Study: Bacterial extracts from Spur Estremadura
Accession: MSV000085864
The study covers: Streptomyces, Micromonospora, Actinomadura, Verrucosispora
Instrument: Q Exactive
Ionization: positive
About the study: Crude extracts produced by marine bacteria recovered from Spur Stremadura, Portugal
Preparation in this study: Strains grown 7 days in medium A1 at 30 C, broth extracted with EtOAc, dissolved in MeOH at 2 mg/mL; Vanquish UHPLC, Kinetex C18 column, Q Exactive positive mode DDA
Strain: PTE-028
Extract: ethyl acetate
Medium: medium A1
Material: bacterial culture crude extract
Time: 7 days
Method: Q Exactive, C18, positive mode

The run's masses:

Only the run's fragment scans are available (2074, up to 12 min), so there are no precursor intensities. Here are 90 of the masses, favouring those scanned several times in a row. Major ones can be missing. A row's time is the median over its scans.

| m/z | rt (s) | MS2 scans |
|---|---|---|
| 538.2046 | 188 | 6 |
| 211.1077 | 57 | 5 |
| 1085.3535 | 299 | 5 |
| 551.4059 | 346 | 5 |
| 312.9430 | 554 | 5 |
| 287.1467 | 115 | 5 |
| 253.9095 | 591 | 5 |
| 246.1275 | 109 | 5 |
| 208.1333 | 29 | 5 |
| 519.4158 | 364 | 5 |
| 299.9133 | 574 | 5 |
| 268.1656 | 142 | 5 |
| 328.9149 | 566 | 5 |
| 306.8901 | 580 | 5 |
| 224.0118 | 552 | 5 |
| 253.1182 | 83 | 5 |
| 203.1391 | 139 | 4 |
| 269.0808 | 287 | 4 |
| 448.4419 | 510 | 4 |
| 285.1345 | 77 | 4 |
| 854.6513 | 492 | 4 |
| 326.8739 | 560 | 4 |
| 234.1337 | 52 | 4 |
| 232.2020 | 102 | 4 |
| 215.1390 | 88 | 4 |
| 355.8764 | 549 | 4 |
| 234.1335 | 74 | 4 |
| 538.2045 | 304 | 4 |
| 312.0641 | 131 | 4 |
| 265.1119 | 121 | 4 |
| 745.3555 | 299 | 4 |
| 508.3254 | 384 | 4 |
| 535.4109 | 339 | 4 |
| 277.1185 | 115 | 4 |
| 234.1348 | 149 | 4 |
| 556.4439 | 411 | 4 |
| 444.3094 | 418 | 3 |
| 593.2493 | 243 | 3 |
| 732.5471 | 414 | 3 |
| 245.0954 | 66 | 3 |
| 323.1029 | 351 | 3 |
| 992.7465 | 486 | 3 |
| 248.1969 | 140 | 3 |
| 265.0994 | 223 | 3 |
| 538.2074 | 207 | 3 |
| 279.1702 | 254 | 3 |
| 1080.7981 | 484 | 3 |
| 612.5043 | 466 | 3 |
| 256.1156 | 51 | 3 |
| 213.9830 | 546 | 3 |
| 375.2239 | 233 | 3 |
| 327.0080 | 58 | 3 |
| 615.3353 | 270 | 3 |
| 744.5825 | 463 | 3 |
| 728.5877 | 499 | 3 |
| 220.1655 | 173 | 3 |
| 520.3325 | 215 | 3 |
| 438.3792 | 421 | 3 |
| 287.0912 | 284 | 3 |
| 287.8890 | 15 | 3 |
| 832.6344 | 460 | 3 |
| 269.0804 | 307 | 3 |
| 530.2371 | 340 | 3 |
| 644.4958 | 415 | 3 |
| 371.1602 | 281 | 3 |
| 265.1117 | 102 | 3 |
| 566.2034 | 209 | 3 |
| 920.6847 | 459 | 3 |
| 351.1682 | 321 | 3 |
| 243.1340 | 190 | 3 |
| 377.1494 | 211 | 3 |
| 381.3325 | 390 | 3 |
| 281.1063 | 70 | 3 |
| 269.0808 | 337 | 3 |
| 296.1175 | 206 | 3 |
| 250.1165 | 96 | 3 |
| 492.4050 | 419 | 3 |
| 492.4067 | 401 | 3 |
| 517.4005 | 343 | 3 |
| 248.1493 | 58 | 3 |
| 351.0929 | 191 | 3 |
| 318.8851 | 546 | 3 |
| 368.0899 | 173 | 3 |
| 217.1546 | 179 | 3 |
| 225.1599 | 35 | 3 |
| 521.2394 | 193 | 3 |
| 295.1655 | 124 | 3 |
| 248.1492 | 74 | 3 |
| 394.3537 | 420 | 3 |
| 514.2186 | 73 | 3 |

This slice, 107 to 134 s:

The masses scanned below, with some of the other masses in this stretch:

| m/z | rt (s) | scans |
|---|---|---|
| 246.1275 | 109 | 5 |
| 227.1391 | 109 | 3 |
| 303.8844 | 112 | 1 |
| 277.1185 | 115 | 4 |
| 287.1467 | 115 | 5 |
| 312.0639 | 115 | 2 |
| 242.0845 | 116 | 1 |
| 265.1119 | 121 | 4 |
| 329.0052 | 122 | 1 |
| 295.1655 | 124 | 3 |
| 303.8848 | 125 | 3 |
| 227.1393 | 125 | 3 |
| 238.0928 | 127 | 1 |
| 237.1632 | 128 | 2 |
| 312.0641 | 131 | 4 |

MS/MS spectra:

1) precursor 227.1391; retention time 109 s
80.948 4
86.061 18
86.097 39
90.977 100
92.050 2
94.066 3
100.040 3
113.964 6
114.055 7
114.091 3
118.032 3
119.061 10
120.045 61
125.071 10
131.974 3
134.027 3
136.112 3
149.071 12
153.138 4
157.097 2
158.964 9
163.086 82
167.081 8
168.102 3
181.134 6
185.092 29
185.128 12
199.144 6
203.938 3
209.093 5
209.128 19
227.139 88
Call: Likely formula C11H18N2O3 ([M+H]+, ion C11H19N2O3+). Confidence 0.98.
Peak assignments: m/z 86.061 C4H8NO+; m/z 86.097 C5H12N+; m/z 114.055 C5H8NO2+; m/z 119.061 C7H7N2+; m/z 120.045 C7H6NO+; m/z 125.071 C6H9N2O+; m/z 149.071 C8H9N2O+; m/z 153.138 C9H17N2+ loss of C2H2O3; m/z 163.086 C9H11N2O+; m/z 167.081 C8H11N2O2+ loss of C3H8O; m/z 181.134 C10H17N2O+ loss of CH2O2; m/z 185.092 C8H13N2O3+ loss of C3H6; m/z 185.128 C9H17N2O2+ loss of C2H2O; m/z 199.144 C10H19N2O2+ loss of CO; m/z 209.128 C11H17N2O2+ loss of H2O; m/z 227.139 C11H19N2O3+ (precursor)

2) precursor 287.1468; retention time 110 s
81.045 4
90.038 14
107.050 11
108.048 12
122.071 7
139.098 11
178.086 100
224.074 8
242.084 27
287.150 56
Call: By mass alone: 139.098 C6H11N4+, 107.050 C7H7O+.

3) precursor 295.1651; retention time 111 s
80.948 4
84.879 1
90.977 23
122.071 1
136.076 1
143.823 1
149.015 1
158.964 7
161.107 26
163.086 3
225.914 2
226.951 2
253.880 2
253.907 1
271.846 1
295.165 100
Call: Tentative composition C15H23N2O4+. This spectrum alone may not be enough to confirm it.

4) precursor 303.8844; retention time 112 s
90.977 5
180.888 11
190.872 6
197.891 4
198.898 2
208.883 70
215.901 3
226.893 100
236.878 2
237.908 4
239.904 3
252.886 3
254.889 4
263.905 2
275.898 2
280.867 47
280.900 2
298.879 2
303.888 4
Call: Likely inorganic or metal-containing ion. Confidence 0.80.

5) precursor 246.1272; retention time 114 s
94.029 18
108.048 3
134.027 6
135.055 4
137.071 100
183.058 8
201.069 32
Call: Formula candidates: C10H20N3O2S+ 0.78. The first would be C10H19N3O2S as [M+H]+. Under C10H20N3O2S+: fragments: 201.069 C8H13N2O2S+, 183.058 C8H11N2OS+, 137.071 C7H9N2O+, 134.027 C4H8NO2S+, 94.029 C5H4NO+. Precursor loses C2H7N to 201.069.

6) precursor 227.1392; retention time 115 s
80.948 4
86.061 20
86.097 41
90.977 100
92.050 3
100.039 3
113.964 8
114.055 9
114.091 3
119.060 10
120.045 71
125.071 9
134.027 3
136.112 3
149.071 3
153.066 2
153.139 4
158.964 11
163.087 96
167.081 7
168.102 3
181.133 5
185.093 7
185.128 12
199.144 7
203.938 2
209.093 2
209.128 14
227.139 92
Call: Likely formula C11H18N2O3 ([M+H]+, ion C11H19N2O3+). Confidence 0.98. Likely class: Carboxylic acids and derivatives.
Peak assignments: m/z 86.061 C4H8NO+; m/z 86.097 C5H12N+; m/z 114.055 C5H8NO2+; m/z 119.060 C7H7N2+; m/z 120.045 C7H6NO+; m/z 125.071 C6H9N2O+; m/z 163.087 C9H11N2O+; m/z 167.081 C8H11N2O2+ loss of C3H8O; m/z 181.133 C10H17N2O+ loss of CH2O2; m/z 185.093 C8H13N2O3+ loss of C3H6; m/z 185.128 C9H17N2O2+ loss of C2H2O; m/z 199.144 C10H19N2O2+ loss of CO; m/z 209.128 C11H17N2O2+ loss of H2O; m/z 227.139 C11H19N2O3+ (precursor)

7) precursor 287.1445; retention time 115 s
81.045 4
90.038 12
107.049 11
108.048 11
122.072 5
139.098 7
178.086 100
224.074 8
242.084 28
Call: By mass alone: 139.098 C6H11N4+, 107.049 C7H7O+.

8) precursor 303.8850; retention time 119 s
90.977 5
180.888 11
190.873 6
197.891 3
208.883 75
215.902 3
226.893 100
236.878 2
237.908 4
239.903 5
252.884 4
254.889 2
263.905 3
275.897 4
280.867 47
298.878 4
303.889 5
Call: Likely inorganic or metal-containing ion. Confidence 0.80.

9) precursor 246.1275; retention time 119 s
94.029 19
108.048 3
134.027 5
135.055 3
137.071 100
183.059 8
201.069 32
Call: Formula candidates: C10H20N3O2S+ 0.73. The first would be C10H19N3O2S as [M+H]+. Under C10H20N3O2S+: assigned ions: 201.069 C8H13N2O2S+, 183.059 C8H11N2OS+, 137.071 C7H9N2O+, 134.027 C4H8NO2S+, 94.029 C5H4NO+. Precursor loses C2H7N to 201.069.

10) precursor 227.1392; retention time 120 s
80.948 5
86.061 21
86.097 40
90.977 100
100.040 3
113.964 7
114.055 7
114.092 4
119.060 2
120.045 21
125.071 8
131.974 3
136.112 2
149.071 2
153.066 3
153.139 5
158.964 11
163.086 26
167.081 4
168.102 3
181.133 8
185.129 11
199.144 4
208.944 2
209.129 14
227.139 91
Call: Likely formula C11H18N2O3 ([M+H]+, ion C11H19N2O3+). Confidence 0.98.
Peak assignments: m/z 86.061 C4H8NO+; m/z 86.097 C5H12N+; m/z 114.055 C5H8NO2+; m/z 120.045 C7H6NO+; m/z 125.071 C6H9N2O+; m/z 153.139 C9H17N2+ loss of C2H2O3; m/z 163.086 C9H11N2O+; m/z 181.133 C10H17N2O+ loss of CH2O2; m/z 185.129 C9H17N2O2+ loss of C2H2O; m/z 199.144 C10H19N2O2+ loss of CO; m/z 209.129 C11H17N2O2+ loss of H2O; m/z 227.139 C11H19N2O3+ (precursor)

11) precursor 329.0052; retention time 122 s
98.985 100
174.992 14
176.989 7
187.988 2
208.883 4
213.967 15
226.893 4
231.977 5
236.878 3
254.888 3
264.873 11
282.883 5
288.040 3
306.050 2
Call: Likely inorganic or metal-containing ion. This scan alone may not settle the call. Confidence 0.78.

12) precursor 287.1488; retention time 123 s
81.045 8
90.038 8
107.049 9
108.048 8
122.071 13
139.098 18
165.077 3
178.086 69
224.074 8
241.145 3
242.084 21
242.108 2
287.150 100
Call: Likely formula C15H18N4O2 ([M+H]+, ion C15H19N4O2+). This scan alone may not settle the call. Confidence 0.81.
Peak assignments: m/z 81.045 C4H5N2+; m/z 107.049 C7H7O+; m/z 122.071 C6H8N3+; m/z 139.098 C6H11N4+; m/z 178.086 C10H12NO2+; m/z 241.145 C14H17N4+ loss of CH2O2; m/z 287.150 C15H19N4O2+ (precursor)
Chance of each structure for C15H18N4O2 [M+H]+: 19% Cc1ncc(CNC(=O)C(O)Cc2ccccc2)c(N)n1 (in silico); 81% other

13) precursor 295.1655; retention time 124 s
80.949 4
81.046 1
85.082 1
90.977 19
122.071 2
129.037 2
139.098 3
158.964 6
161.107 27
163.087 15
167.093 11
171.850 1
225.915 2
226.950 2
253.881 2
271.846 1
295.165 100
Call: Tentative composition C15H23N2O4+. This spectrum alone may not be enough to confirm it.

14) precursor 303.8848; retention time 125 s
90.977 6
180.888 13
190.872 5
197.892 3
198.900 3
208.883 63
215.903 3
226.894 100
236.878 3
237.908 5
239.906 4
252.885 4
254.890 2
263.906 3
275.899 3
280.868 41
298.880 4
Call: Likely inorganic or metal-containing ion. Confidence 0.80.

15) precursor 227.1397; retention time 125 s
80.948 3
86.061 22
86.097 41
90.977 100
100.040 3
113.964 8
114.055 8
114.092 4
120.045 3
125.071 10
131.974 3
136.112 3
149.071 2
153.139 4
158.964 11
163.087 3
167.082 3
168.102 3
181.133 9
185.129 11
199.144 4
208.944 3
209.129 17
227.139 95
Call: Likely formula C11H18N2O3 ([M+H]+, ion C11H19N2O3+).

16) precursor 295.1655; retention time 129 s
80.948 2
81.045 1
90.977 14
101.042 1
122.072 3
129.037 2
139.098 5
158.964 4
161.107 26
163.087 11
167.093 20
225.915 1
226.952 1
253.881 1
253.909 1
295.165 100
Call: By mass alone: 161.107 C10H13N2+, 139.098 C6H11N4+.

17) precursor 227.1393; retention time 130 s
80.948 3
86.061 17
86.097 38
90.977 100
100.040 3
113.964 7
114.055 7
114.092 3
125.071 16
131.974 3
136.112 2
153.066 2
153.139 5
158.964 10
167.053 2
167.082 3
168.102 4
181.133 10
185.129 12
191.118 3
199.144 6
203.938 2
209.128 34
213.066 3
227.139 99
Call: Likely formula C11H18N2O3 ([M+H]+, ion C11H19N2O3+). Confidence 0.95.
Peak assignments: m/z 86.061 C4H8NO+; m/z 86.097 C5H12N+; m/z 114.055 C5H8NO2+; m/z 125.071 C6H9N2O+; m/z 153.139 C9H17N2+ loss of C2H2O3; m/z 168.102 C9H14NO2+ loss of C2H5NO; m/z 181.133 C10H17N2O+ loss of CH2O2; m/z 185.129 C9H17N2O2+ loss of C2H2O; m/z 199.144 C10H19N2O2+ loss of CO; m/z 209.128 C11H17N2O2+ loss of H2O; m/z 227.139 C11H19N2O3+ (precursor)
Chance of each structure for C11H18N2O3 [M+H]+: 10% cyclo(L-Leu-L-4-Hyp), CC(C)CC1NC(=O)C2CC(O)CN2C1=O; 8% CCC(C)C1NC(=O)C2CC(O)CN2C1=O; 7% CC(C)CC1NC(=O)C2C(O)CCN2C1=O; 3% CC(C)CC1N=C(O)C2CCC(O)N2C1=O; 72% other

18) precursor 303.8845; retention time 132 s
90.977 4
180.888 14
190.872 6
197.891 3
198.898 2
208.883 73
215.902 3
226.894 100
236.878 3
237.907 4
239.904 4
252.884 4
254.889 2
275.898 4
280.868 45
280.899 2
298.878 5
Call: Likely inorganic or metal-containing ion. Confidence 0.80.

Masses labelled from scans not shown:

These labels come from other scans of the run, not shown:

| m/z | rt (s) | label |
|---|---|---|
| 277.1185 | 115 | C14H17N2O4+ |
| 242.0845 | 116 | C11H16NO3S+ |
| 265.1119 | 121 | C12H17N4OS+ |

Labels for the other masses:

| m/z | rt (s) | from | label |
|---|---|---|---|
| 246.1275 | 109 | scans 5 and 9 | unknown |
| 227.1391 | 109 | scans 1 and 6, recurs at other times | probably C11H18N2O3 [M+H]+ (perhaps background, or a peak's tail) |
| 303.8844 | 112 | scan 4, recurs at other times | probably an inorganic or metal-containing ion (perhaps background, or a peak's tail) |
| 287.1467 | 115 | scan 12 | probably C15H18N4O2 [M+H]+ |
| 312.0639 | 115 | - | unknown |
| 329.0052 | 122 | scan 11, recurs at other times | probably an inorganic or metal-containing ion (perhaps background, or a peak's tail) |
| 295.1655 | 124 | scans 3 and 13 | tentatively C15H23N2O4+ |
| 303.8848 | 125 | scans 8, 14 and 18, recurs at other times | probably an inorganic or metal-containing ion (perhaps background, or a peak's tail) |
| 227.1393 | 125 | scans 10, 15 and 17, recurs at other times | probably C11H18N2O3 [M+H]+ (perhaps background, or a peak's tail) |
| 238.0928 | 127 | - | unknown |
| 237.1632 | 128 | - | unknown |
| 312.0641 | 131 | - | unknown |